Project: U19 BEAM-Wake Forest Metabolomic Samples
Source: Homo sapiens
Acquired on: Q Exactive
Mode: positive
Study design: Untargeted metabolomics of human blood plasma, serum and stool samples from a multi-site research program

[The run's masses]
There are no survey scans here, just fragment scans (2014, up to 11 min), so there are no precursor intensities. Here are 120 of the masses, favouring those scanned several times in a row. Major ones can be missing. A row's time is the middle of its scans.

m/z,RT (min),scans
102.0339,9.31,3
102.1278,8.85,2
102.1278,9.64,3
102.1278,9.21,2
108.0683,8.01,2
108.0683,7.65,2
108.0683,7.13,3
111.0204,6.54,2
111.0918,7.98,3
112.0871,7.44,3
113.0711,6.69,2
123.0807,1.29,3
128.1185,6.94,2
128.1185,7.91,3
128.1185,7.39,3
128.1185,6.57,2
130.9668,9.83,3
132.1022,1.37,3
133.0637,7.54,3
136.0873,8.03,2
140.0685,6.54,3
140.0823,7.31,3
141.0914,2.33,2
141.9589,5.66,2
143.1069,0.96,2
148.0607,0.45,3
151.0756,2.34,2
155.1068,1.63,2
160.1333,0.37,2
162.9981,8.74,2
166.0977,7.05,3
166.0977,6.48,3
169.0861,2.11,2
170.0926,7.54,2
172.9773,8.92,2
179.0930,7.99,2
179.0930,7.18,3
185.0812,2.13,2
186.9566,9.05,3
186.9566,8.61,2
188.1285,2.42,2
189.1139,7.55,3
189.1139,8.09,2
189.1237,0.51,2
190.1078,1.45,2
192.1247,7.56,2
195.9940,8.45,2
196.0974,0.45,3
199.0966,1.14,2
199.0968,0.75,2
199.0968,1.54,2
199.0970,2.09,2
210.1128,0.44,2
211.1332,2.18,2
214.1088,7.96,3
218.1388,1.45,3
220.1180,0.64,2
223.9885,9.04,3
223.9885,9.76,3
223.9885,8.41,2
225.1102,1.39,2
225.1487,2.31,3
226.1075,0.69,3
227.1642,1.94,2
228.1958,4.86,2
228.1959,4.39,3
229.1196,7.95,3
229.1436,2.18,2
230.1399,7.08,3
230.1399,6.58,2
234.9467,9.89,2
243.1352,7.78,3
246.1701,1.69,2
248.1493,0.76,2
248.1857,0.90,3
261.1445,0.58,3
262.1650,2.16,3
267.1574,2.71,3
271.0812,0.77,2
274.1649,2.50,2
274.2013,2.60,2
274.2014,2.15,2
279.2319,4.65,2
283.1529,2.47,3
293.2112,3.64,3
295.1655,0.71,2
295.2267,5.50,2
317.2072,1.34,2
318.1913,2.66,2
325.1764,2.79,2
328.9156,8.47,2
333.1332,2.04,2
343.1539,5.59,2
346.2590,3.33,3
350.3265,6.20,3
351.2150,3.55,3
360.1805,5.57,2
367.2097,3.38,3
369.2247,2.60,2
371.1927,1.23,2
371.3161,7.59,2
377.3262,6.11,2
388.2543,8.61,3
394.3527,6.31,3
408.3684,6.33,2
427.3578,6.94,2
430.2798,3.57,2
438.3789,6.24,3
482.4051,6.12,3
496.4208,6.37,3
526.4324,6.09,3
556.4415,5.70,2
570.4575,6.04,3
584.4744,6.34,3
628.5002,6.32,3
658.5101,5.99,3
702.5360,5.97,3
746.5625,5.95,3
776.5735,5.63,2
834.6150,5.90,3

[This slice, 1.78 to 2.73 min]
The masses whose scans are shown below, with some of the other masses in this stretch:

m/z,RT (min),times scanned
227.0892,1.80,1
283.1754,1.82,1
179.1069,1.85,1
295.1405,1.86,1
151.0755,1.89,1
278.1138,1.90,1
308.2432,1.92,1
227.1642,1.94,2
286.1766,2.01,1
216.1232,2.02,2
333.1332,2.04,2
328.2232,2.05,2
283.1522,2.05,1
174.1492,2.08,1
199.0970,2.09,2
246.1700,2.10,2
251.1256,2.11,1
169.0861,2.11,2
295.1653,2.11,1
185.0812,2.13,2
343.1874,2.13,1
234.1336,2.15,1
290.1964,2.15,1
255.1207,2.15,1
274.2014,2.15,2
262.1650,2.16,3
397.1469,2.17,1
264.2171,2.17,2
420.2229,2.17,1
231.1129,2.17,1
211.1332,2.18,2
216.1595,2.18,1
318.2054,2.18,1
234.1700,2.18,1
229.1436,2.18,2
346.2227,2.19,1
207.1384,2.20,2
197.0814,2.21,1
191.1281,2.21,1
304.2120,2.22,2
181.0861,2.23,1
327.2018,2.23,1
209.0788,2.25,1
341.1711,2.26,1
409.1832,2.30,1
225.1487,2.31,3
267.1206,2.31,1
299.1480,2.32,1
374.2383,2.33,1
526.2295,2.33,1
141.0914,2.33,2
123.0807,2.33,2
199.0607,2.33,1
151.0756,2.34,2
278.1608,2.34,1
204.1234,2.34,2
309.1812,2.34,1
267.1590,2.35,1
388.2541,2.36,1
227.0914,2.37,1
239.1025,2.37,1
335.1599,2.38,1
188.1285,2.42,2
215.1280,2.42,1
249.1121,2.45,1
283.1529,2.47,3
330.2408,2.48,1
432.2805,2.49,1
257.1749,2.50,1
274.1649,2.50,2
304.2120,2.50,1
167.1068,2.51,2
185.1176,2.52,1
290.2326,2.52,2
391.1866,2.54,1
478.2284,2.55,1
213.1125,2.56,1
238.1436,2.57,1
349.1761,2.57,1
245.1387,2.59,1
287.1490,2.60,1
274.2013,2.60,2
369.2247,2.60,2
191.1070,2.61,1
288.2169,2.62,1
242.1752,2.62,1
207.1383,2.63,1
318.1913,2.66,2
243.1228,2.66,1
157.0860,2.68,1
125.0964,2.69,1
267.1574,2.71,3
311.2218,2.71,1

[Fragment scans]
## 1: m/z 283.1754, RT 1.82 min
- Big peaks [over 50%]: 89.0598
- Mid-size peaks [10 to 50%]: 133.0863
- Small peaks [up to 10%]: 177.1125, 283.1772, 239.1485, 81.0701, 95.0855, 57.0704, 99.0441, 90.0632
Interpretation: Composition C12H27O7+; not identified further.
Peak assignments:
- m/z 57.0704 C4H9+
- m/z 81.0701 C6H9+
- m/z 89.0598 C4H9O2+ (loss of C8H18O5)
- m/z 95.0855 C7H11+
- m/z 99.0441 C5H7O2+
- m/z 133.0863 C6H13O3+ (loss of C6H14O4)
- m/z 177.1125 C8H17O4+ (loss of C4H10O3)
- m/z 239.1485 C10H23O6+ (loss of C2H4O)
- m/z 283.1772 C12H27O7+ precursor

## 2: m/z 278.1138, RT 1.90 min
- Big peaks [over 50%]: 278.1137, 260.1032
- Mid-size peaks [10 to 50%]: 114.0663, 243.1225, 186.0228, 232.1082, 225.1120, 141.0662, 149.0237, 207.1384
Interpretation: Tentative composition C13H16N3O4+.
Peak assignments:
- m/z 114.0663 C4H8N3O+ (loss of C9H8O3)
- m/z 141.0662 C6H9N2O2+ (loss of C7H7NO2)
- m/z 149.0237 C8H5O3+ (loss of C5H11N3O)
- m/z 225.1120 C10H15N3O3+•
- m/z 232.1082 C12H14N3O2+ (loss of CH2O2)
- m/z 260.1032 C13H14N3O3+ (loss of H2O)
- m/z 278.1137 C13H16N3O4+ precursor

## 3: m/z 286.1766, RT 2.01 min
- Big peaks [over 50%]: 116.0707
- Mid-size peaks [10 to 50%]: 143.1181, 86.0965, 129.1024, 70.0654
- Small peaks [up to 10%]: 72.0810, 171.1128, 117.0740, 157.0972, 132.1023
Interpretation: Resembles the [M+H]+ spectrum of Leucylproline (CC(C)CC(N)C(=O)N1CCCC1C(=O)O, m/z 229.1547); the precursor differs by +C2H3NO. That gives C13H23N3O4 ([M+H]+). Treat the relationship as a lead only.
Peak assignments:
- m/z 70.0654 C4H8N+
- m/z 72.0810 C4H10N+
- m/z 86.0965 C5H12N+
- m/z 116.0707 C5H10NO2+ (loss of C8H14N2O2)
- m/z 129.1024 C6H13N2O+ (loss of C7H11NO3)
- m/z 132.1023 C6H14NO2+ (loss of C7H10N2O2)
- m/z 143.1181 C7H15N2O+ (loss of C6H9NO3)

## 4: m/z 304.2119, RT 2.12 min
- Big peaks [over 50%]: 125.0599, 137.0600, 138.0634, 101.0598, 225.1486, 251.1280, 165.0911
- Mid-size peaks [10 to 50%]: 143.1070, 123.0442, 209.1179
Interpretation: Probably CAR 8:0;O, C15H29NO5, as [M+H]+. A better scan would help confirm this.
Peak assignments:
- m/z 101.0598 C5H9O2+
- m/z 123.0442 C7H7O2+
- m/z 125.0599 C7H9O2+
- m/z 137.0600 C8H9O2+
- m/z 143.1070 C8H15O2+ (loss of C7H15NO3)
- m/z 165.0911 C10H13O2+
- m/z 209.1179 C12H17O3+
- m/z 225.1486 C13H21O3+

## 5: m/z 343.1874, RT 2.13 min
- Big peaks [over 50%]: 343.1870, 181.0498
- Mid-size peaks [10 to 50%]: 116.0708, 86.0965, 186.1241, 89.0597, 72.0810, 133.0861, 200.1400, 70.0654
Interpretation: Tentative composition C16H27N2O6+. A better scan would help confirm this.
Peak assignments:
- m/z 70.0654 C4H8N+
- m/z 72.0810 C4H10N+
- m/z 86.0965 C5H12N+
- m/z 89.0597 C4H9O2+
- m/z 116.0708 C5H10NO2+
- m/z 133.0861 C6H13O3+
- m/z 181.0498 C9H9O4+ (loss of C7H18N2O2)
- m/z 343.1870 C16H27N2O6+ precursor

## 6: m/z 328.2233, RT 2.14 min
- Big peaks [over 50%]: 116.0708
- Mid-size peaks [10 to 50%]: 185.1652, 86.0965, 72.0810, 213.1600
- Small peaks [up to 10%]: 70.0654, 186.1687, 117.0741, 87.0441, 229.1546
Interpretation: Likely formula C16H29N3O4 ([M+H]+, ion C16H30N3O4+).
Peak assignments:
- m/z 70.0654 C4H8N+
- m/z 72.0810 C4H10N+
- m/z 86.0965 C5H12N+
- m/z 87.0441 C4H7O2+
- m/z 116.0708 C5H10NO2+
- m/z 185.1652 C10H21N2O+ (loss of C6H9NO3)
- m/z 213.1600 C11H21N2O2+ (loss of C5H9NO2)
Structure candidates for C16H29N3O4 [M+H]+, most likely first:
- Ile-Val-Pro, CCC(C)C(N)C(=O)NC(C(=O)N1CCCC1C(=O)O)C(C)C 0.10
- Val-Ile-Pro, CCC(C)C(NC(=O)C(N)C(C)C)C(=O)N1CCCC1C(=O)O 0.08
- Leu-Val-Pro, CC(C)CC(N)C(=O)NC(C(=O)N1CCCC1C(=O)O)C(C)C 0.06
- Val-Leu-Pro, CC(C)CC(NC(=O)C(N)C(C)C)C(=O)N1CCCC1C(=O)O 0.04
- something else 0.72

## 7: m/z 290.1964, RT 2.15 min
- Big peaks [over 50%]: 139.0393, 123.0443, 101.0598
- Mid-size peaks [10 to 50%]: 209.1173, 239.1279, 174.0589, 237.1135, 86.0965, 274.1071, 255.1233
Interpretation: Tentative composition C14H28NO5+.
Peak assignments:
- m/z 86.0965 C5H12N+
- m/z 101.0598 C5H9O2+ (loss of C9H19NO3)
- m/z 123.0443 C7H7O2+
- m/z 139.0393 C7H7O3+
- m/z 209.1173 C12H17O3+

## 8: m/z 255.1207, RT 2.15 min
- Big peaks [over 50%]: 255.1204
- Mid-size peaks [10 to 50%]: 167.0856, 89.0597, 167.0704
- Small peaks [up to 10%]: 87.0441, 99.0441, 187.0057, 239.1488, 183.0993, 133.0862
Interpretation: Fragments with one fitting formula: 133.0862 C6H13O3+, 99.0441 C5H7O2+, 89.0597 C4H9O2+, 87.0441 C4H7O2+. Formula: undetermined. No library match.

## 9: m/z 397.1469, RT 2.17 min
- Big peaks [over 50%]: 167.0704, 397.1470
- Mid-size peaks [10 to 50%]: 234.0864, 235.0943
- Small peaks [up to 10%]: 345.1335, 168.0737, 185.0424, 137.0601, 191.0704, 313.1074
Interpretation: Tentatively Dihydrosyringin, COc1cc(CCCO)cc(OC)c1OC1OC(CO)C(O)C(O)C1O or a related isomer (C17H26O9, [M+Na]+).
Peak assignments:
- m/z 167.0704 C9H11O3+
- m/z 185.0424 C6H10NaO5+
- m/z 234.0864 C11H15NaO4+•
- m/z 235.0943 C11H16NaO4+ (loss of C6H10O5)
- m/z 397.1470 C17H26NaO9+ precursor
Structure candidates for C17H26O9 [M+Na]+, most likely first:
- Dihydrosyringin, COc1cc(CCCO)cc(OC)c1OC1OC(CO)C(O)C(O)C1O 0.41
- something else 0.59

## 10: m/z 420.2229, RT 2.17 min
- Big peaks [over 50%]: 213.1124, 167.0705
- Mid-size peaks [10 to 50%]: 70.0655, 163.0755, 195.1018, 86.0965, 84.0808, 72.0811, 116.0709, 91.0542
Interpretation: Tentative composition C19H34NO9+.
Peak assignments:
- m/z 70.0655 C4H8N+
- m/z 72.0811 C4H10N+
- m/z 84.0808 C5H10N+
- m/z 86.0965 C5H12N+
- m/z 91.0542 C7H7+
- m/z 116.0709 C5H10NO2+
- m/z 163.0755 C10H11O2+
- m/z 167.0705 C9H11O3+
- m/z 195.1018 C11H15O3+
- m/z 213.1124 C11H17O4+

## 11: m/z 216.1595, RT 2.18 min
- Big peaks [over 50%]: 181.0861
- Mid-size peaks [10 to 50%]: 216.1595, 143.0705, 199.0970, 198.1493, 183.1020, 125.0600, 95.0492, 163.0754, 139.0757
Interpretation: Likely formula C11H21NO3 ([M+H]+, ion C11H22NO3+).

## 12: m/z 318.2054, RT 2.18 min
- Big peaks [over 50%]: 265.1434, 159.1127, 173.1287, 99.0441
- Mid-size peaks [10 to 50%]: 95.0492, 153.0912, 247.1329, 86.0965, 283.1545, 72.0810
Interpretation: Fragments with one fitting formula: 153.0912 C9H13O2+, 99.0441 C5H7O2+, 95.0492 C6H7O+, 86.0965 C5H12N+, 72.0810 C4H10N+. Formula: undetermined. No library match.

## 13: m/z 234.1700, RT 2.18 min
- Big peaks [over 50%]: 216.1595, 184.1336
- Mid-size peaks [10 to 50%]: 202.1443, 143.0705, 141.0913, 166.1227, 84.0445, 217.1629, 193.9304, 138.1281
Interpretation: Likely formula C11H23NO4 ([M+H]+, ion C11H24NO4+).
Peak assignments:
- m/z 84.0445 C4H6NO+
- m/z 138.1281 C9H16N+
- m/z 141.0913 C8H13O2+
- m/z 166.1227 C10H16NO+
- m/z 184.1336 C10H18NO2+
- m/z 202.1443 C10H20NO3+ (loss of CH4O)
- m/z 216.1595 C11H22NO3+ (loss of H2O)

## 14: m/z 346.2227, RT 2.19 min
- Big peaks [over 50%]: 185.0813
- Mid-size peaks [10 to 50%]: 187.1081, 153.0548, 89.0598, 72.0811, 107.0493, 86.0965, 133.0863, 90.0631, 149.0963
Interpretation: Tentative composition C17H32NO6+. A better scan would help confirm this.
Peak assignments:
- m/z 89.0598 C4H9O2+
- m/z 107.0493 C7H7O+
- m/z 133.0863 C6H13O3+
- m/z 149.0963 C10H13O+
- m/z 153.0548 C8H9O3+
- m/z 185.0813 C9H13O4+ (loss of C8H19NO2)

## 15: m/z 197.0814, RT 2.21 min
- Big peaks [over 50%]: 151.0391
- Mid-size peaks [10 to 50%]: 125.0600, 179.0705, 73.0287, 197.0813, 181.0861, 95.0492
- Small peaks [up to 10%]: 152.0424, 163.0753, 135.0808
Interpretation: Tentatively beta-Hydroxypropiovanillone, COc1cc(C(=O)CCO)ccc1O (C10H12O4, [M+H]+).
Peak assignments:
- m/z 73.0287 C3H5O2+ (loss of C7H8O2)
- m/z 95.0492 C6H7O+ (loss of C4H6O3)
- m/z 125.0600 C7H9O2+ (loss of C3H4O2)
- m/z 135.0808 C9H11O+ (loss of CH2O3)
- m/z 151.0391 C8H7O3+ (loss of C2H6O)
- m/z 179.0705 C10H11O3+ (loss of H2O)
- m/z 197.0813 C10H13O4+ precursor
Structure candidates for C10H12O4 [M+H]+, most likely first:
- beta-Hydroxypropiovanillone, COc1cc(C(=O)CCO)ccc1O 0.55
- 3-hydroxy-1-(3-hydroxy-4-methoxyphenyl)propan-1-one, COc1ccc(C(=O)CCO)cc1O 0.03
- something else 0.42

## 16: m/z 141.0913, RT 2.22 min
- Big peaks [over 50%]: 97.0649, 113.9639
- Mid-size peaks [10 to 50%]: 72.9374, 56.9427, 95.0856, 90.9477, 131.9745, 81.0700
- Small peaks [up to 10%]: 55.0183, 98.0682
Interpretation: Composition C8H13O2+; not identified further. Much of the strong signal is not assigned to this ion.

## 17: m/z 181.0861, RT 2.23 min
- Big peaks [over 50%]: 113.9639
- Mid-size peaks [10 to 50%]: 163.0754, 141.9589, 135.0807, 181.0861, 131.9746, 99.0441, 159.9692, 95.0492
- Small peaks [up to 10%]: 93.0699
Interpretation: Composition C10H13O3+; not identified further. Much of the strong signal is not assigned to this ion.

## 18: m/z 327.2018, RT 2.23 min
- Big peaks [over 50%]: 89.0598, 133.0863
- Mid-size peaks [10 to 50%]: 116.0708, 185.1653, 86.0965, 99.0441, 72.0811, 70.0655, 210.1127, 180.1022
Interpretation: Fragments with one fitting formula: 133.0863 C6H13O3+, 116.0708 C5H10NO2+, 99.0441 C5H7O2+, 89.0598 C4H9O2+, 86.0965 C5H12N+, 72.0811 C4H10N+, 70.0655 C4H8N+. Formula: undetermined. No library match.

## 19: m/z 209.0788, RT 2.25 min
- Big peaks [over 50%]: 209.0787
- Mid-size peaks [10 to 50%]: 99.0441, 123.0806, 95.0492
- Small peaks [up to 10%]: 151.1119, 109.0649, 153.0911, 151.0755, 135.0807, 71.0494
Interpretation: Fragments with one fitting formula: 123.0806 C8H11O+, 109.0649 C7H9O+, 99.0441 C5H7O2+, 95.0492 C6H7O+, 71.0494 C4H7O+. Formula: undetermined. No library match.

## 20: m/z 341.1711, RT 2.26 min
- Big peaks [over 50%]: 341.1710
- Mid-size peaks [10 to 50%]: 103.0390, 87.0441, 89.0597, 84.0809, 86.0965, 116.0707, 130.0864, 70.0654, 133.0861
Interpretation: Likely formula C16H24N2O6 ([M+H]+, ion C16H25N2O6+).
Peak assignments:
- m/z 70.0654 C4H8N+
- m/z 84.0809 C5H10N+
- m/z 86.0965 C5H12N+
- m/z 87.0441 C4H7O2+
- m/z 89.0597 C4H9O2+
- m/z 103.0390 C4H7O3+
- m/z 116.0707 C5H10NO2+
- m/z 130.0864 C6H12NO2+
- m/z 133.0861 C6H13O3+
- m/z 341.1710 C16H25N2O6+ precursor

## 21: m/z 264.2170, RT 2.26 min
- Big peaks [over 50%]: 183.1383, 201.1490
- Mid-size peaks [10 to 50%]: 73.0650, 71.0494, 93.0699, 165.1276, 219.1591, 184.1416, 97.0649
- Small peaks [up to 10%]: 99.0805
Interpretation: Likely formula C13H26O4 ([M+NH4]+, ion C13H30NO4+).
Peak assignments:
- m/z 71.0494 C4H7O+
- m/z 73.0650 C4H9O+ (loss of C9H21NO3)
- m/z 93.0699 C7H9+
- m/z 97.0649 C6H9O+
- m/z 99.0805 C6H11O+
- m/z 165.1276 C11H17O+
- m/z 183.1383 C11H19O2+
- m/z 201.1490 C11H21O3+
- m/z 219.1591 C11H23O4+ (loss of C2H7N)

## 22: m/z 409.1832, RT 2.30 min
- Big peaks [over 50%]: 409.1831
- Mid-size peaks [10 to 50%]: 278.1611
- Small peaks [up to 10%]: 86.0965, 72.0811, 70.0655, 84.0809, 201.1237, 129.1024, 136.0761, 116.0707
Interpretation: Fragments with one fitting formula: 136.0761 C8H10NO+, 129.1024 C6H13N2O+, 116.0707 C5H10NO2+, 86.0965 C5H12N+, 84.0809 C5H10N+, 72.0811 C4H10N+, 70.0655 C4H8N+. Candidate ion formulas, none certain: C17H25N6O6+, score 0.26. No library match.

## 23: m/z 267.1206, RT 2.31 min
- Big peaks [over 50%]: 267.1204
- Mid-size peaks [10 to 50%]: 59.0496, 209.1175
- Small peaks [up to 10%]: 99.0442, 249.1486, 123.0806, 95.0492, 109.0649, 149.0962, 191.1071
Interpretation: Likely formula C12H20O5 ([M+Na]+, ion C12H20NaO5+).
Peak assignments:
- m/z 59.0496 C3H7O+
- m/z 95.0492 C6H7O+ (loss of C6H13NaO4)
- m/z 99.0442 C5H7O2+ (loss of C7H13NaO3)
- m/z 109.0649 C7H9O+ (loss of C5H11NaO4)
- m/z 123.0806 C8H11O+ (loss of C4H9NaO4)
- m/z 149.0962 C10H13O+
- m/z 191.1071 C12H15O2+
- m/z 209.1175 C12H17O3+
- m/z 267.1204 C12H20NaO5+ precursor

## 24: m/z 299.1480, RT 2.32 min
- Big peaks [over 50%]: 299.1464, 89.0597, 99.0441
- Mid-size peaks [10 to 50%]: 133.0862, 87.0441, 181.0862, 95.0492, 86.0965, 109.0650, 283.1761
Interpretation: Fragments with one fitting formula: 133.0862 C6H13O3+, 109.0650 C7H9O+, 99.0441 C5H7O2+, 95.0492 C6H7O+, 89.0597 C4H9O2+, 87.0441 C4H7O2+, 86.0965 C5H12N+. Formula: undetermined. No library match.

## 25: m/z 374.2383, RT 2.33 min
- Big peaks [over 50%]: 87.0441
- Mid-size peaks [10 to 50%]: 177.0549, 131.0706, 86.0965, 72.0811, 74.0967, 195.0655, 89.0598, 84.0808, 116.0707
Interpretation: Fragments with one fitting formula: 131.0706 C6H11O3+, 116.0707 C5H10NO2+, 89.0598 C4H9O2+, 87.0441 C4H7O2+, 86.0965 C5H12N+, 84.0808 C5H10N+, 74.0967 C4H12N+, 72.0811 C4H10N+. Formula: undetermined. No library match.

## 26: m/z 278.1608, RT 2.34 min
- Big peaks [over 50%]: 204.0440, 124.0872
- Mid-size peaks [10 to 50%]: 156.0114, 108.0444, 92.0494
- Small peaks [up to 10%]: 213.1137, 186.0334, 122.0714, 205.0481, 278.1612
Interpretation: Fragments with one fitting formula: 124.0872 C6H10N3+, 92.0494 C6H6N+. Formula: undetermined. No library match.

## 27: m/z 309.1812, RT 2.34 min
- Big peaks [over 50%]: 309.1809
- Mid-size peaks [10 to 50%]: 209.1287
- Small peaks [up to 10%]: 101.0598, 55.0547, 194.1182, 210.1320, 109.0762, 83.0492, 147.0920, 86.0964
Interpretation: Tentative composition C16H25N2O4+. A better scan would help confirm this.
Peak assignments:
- m/z 55.0547 C4H7+
- m/z 83.0492 C5H7O+
- m/z 86.0964 C5H12N+
- m/z 101.0598 C5H9O2+
- m/z 109.0762 C6H9N2+
- m/z 147.0920 C9H11N2+ (loss of C7H14O4)
- m/z 194.1182 C11H16NO2+ (loss of C5H9NO2)
- m/z 209.1287 C11H17N2O2+ (loss of C5H8O2)
- m/z 309.1809 C16H25N2O4+ precursor

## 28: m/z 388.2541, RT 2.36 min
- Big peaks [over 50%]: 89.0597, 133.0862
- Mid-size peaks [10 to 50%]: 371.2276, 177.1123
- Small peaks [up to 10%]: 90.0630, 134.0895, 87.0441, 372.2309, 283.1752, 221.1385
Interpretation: Likely Octaethylene glycol, OCCOCCOCCOCCOCCOCCOCCOCCO (C16H34O9, [M+NH4]+). Class: Organooxygen compounds.
Peak assignments:
- m/z 89.0597 C4H9O2+ (piece *CCOCCO)
- m/z 133.0862 C6H13O3+ (piece *CCOCCOCCO)
- m/z 177.1123 C8H17O4+ (piece *CCOCCOCCOCCO)
- m/z 371.2276 C16H35O9+ (loss of NH3)
Structure candidates for C16H34O9 [M+NH4]+, most likely first:
- Octaethylene glycol, OCCOCCOCCOCCOCCOCCOCCOCCO 0.75
- something else 0.25

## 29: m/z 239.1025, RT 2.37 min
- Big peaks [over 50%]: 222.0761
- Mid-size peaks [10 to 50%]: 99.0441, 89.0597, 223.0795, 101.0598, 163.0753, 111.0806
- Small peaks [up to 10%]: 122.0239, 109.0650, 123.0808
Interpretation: Composition C11H15N2O4+; not identified further.
Peak assignments:
- m/z 89.0597 C4H9O2+ (loss of C7H6N2O2)
- m/z 99.0441 C5H7O2+ (loss of C6H8N2O2)
- m/z 101.0598 C5H9O2+ (loss of C6H6N2O2)
- m/z 109.0650 C7H9O+ (loss of C4H6N2O3)
- m/z 111.0806 C7H11O+ (loss of C4H4N2O3)
- m/z 122.0239 C6H4NO2+ (loss of C5H11NO2)
- m/z 123.0808 C8H11O+ (loss of C3H4N2O3)
- m/z 163.0753 C10H11O2+ (loss of CH4N2O2)
- m/z 222.0761 C11H12NO4+ (loss of NH3)

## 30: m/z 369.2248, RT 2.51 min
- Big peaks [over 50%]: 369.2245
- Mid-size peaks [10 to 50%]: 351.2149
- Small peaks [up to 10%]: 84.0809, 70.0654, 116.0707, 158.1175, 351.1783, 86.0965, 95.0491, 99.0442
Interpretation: Formula only (level 4): C16H28N6O4, [M+H]+.
Peak assignments:
- m/z 70.0654 C4H8N+
- m/z 84.0809 C5H10N+
- m/z 86.0965 C5H12N+
- m/z 95.0491 C6H7O+
- m/z 99.0442 C5H7O2+
- m/z 116.0707 C5H10NO2+
- m/z 158.1175 C8H16NO2+
- m/z 351.2149 C16H27N6O3+ (loss of H2O)
- m/z 369.2245 C16H29N6O4+ precursor

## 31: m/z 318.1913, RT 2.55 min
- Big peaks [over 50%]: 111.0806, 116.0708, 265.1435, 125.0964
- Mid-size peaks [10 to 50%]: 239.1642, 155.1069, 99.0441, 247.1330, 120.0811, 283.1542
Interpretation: Composition C15H28NO6+; not identified further.
Peak assignments:
- m/z 99.0441 C5H7O2+
- m/z 111.0806 C7H11O+
- m/z 125.0964 C8H13O+ (loss of C7H15NO5)
- m/z 155.1069 C9H15O2+ (loss of C6H13NO4)
- m/z 239.1642 C14H23O3+ (loss of CH5NO3)
- m/z 247.1330 C15H19O3+
- m/z 265.1435 C15H21O4+ (loss of 2 H2O + NH3)
- m/z 283.1542 C15H23O5+ (loss of H2O + NH3)

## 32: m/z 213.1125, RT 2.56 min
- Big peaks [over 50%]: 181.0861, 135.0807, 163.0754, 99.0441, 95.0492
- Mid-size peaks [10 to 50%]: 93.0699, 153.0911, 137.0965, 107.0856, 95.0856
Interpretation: Composition C11H17O4+; not identified further.
Peak assignments:
- m/z 93.0699 C7H9+ (loss of C4H8O4)
- m/z 95.0492 C6H7O+ (loss of C5H10O3)
- m/z 95.0856 C7H11+ (loss of C4H6O4)
- m/z 99.0441 C5H7O2+ (loss of C6H10O2)
- m/z 107.0856 C8H11+ (loss of C3H6O4)
- m/z 135.0807 C9H11O+ (loss of C2H6O3)
- m/z 137.0965 C9H13O+ (loss of C2H4O3)
- m/z 153.0911 C9H13O2+ (loss of C2H4O2)
- m/z 163.0754 C10H11O2+
- m/z 181.0861 C10H13O3+ (loss of CH4O)

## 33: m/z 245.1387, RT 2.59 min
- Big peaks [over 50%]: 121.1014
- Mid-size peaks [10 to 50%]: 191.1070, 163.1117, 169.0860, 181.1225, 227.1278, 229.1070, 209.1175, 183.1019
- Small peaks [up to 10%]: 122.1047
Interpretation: Likely formula C12H20O5 ([M+H]+, ion C12H21O5+).
Peak assignments:
- m/z 121.1014 C9H13+ (loss of C3H8O5)
- m/z 163.1117 C11H15O+
- m/z 169.0860 C9H13O3+ (loss of C3H8O2)
- m/z 181.1225 C11H17O2+ (loss of CH2O2 + H2O)
- m/z 183.1019 C10H15O3+ (loss of C2H6O2)
- m/z 191.1070 C12H15O2+ (loss of 3 H2O)
- m/z 209.1175 C12H17O3+ (loss of 2 H2O)
- m/z 227.1278 C12H19O4+ (loss of H2O)
- m/z 229.1070 C11H17O5+ (loss of CH4)

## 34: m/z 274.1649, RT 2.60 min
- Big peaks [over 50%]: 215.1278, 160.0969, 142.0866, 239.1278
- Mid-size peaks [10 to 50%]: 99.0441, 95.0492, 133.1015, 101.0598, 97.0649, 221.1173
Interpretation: Composition C13H24NO5+; not identified further.
Peak assignments:
- m/z 95.0492 C6H7O+ (loss of C7H17NO4)
- m/z 97.0649 C6H9O+ (loss of C7H15NO4)
- m/z 99.0441 C5H7O2+ (loss of C8H17NO3)
- m/z 101.0598 C5H9O2+ (loss of C8H15NO3)
- m/z 133.1015 C10H13+
- m/z 160.0969 C7H14NO3+ (loss of C6H10O2)
- m/z 215.1278 C11H19O4+ (loss of C2H5NO)
- m/z 221.1173 C13H17O3+ (loss of 2 H2O + NH3)
- m/z 239.1278 C13H19O4+ (loss of H2O + NH3)

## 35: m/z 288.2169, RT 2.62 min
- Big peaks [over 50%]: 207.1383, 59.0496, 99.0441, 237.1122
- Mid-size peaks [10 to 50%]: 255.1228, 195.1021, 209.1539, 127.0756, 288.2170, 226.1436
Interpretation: Composition C15H30NO4+; not identified further.
Peak assignments:
- m/z 59.0496 C3H7O+
- m/z 99.0441 C5H7O2+ (loss of C10H23NO2)
- m/z 127.0756 C7H11O2+ (loss of C8H19NO2)
- m/z 207.1383 C13H19O2+
- m/z 209.1539 C13H21O2+
- m/z 226.1436 C12H20NO3+
- m/z 288.2170 C15H30NO4+ precursor

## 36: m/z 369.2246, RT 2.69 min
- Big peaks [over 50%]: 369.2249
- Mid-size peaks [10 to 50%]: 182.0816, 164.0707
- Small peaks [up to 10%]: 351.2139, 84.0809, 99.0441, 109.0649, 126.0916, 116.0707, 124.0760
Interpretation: Formula only (level 4): C16H28N6O4, [M+H]+.
Peak assignments:
- m/z 84.0809 C5H10N+
- m/z 99.0441 C5H7O2+
- m/z 109.0649 C7H9O+
- m/z 116.0707 C5H10NO2+
- m/z 124.0760 C7H10NO+
- m/z 126.0916 C7H12NO+
- m/z 164.0707 C9H10NO2+
- m/z 182.0816 C9H12NO3+ (loss of C7H17N5O)
- m/z 351.2139 C16H27N6O3+ (loss of H2O)
- m/z 369.2249 C16H29N6O4+ precursor

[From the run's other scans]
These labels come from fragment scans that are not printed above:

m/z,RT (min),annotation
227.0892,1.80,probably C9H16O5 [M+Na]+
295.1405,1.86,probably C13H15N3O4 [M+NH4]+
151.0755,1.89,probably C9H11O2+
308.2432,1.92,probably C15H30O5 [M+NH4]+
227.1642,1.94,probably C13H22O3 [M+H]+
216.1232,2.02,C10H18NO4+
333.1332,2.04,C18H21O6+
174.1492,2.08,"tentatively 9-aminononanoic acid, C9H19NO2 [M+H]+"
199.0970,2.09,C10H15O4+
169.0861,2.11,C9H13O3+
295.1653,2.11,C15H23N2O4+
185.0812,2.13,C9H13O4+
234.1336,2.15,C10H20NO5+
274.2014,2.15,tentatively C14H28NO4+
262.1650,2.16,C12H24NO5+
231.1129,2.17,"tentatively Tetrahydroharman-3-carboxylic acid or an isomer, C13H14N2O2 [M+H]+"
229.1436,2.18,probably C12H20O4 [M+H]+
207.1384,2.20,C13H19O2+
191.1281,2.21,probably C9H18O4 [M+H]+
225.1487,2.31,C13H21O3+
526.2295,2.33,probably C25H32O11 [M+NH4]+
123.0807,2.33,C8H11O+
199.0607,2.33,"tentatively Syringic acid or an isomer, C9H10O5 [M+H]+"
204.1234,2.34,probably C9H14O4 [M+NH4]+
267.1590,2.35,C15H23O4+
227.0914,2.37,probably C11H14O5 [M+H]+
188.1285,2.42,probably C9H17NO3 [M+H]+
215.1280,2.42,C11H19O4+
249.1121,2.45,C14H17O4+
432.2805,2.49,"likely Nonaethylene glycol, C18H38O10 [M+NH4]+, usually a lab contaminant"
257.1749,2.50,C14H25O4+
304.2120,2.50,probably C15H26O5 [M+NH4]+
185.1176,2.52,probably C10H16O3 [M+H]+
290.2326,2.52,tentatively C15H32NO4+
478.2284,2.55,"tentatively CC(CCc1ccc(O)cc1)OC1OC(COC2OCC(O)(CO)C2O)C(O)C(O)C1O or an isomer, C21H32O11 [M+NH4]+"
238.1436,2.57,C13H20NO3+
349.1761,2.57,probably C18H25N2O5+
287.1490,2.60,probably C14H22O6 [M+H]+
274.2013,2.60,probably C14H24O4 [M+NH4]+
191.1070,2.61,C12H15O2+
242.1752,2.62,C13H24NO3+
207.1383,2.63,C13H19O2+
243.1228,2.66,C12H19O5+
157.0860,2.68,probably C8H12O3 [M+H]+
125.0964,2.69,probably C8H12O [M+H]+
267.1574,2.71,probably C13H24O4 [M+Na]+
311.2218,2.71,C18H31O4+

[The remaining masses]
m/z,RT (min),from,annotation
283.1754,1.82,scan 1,C12H27O7+
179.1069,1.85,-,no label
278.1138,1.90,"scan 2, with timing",probably [M+H]+ of the molecule that gives 295.1405 (C13H15N3O4)
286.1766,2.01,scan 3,probably C13H23N3O4 [M+H]+
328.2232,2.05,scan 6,probably C16H29N3O4 [M+H]+
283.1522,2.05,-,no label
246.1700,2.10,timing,probably [M+NH4]+ of the molecule that gives 229.1436 (C12H20O4)
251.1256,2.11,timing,probably [M+Na]+ of the molecule that gives 229.1436 (C12H20O4)
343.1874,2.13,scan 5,tentatively C16H27N2O6+
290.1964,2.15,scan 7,tentatively C14H28NO5+
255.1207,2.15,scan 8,no label
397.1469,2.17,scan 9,"tentatively Dihydrosyringin or an isomer, C17H26O9 [M+Na]+"
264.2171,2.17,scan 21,probably C13H26O4 [M+NH4]+
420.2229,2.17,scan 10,tentatively C19H34NO9+
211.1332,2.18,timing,probably [M+H-H2O]+ of the molecule that gives 229.1436 (C12H20O4)
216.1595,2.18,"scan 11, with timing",probably [M+H-H2O]+ of the molecule that gives 234.1700 (C11H23NO4)
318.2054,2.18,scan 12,no label
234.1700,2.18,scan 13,probably C11H23NO4 [M+H]+
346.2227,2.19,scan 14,tentatively C17H32NO6+
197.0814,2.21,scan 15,"tentatively beta-Hydroxypropiovanillone, C10H12O4 [M+H]+"
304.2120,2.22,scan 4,"likely CAR 8:0;O, C15H29NO5 [M+H]+"
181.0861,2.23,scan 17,probably C10H13O3+ (the spectrum may be mixed)
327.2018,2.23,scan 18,no label
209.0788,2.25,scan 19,no label
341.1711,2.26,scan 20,probably C16H24N2O6 [M+H]+
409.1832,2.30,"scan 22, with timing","probably [M+K]+ of the molecule that gives 388.2541 (likely Octaethylene glycol), usually a lab contaminant"
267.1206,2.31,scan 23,probably C12H20O5 [M+Na]+
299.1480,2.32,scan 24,no label
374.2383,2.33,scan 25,no label
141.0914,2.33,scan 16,probably C8H13O2+ (the spectrum may be mixed)
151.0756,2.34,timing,probably [M+H-2H2O]+ of the molecule that gives 204.1234 (C9H14O4)
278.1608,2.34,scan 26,no label
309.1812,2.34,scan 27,tentatively C16H25N2O4+
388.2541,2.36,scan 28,"likely Octaethylene glycol, C16H34O9 [M+NH4]+, usually a lab contaminant"
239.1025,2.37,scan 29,C11H15N2O4+
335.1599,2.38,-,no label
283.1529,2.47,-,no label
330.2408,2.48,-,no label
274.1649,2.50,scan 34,C13H24NO5+
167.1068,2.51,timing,probably [M+H-H2O]+ of the molecule that gives 185.1176 (C10H16O3)
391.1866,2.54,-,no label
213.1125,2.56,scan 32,C11H17O4+
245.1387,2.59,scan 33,probably C12H20O5 [M+H]+
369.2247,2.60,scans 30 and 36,probably C16H28N6O4 [M+H]+
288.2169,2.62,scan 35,C15H30NO4+
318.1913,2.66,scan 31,C15H28NO6+

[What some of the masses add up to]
- At 1.86 min, 2 masses probably come from one molecule, C13H15N3O4: 295.1405 [M+NH4]+ and 278.1138 [M+H]+.
- At 2.18 min, 2 masses probably come from one molecule, C11H23NO4: 234.1700 [M+H]+ and 216.1595 [M+H-H2O]+.
- At 2.18 min, 4 masses probably come from one molecule, C12H20O4: 229.1436 [M+H]+, 251.1256 [M+Na]+, 246.1700 [M+NH4]+ and 211.1332 [M+H-H2O]+.
- At 2.34 min, 2 masses probably come from one molecule, C9H14O4: 204.1234 [M+NH4]+ and 151.0756 [M+H-2H2O]+.
- At 2.36 min, 2 masses probably come from one molecule, likely Octaethylene glycol (C16H34O9), usually a lab contaminant: 388.2541 [M+NH4]+ and 409.1832 [M+K]+.
- At 2.52 min, 2 masses probably come from one molecule, C10H16O3: 185.1176 [M+H]+ and 167.1068 [M+H-H2O]+.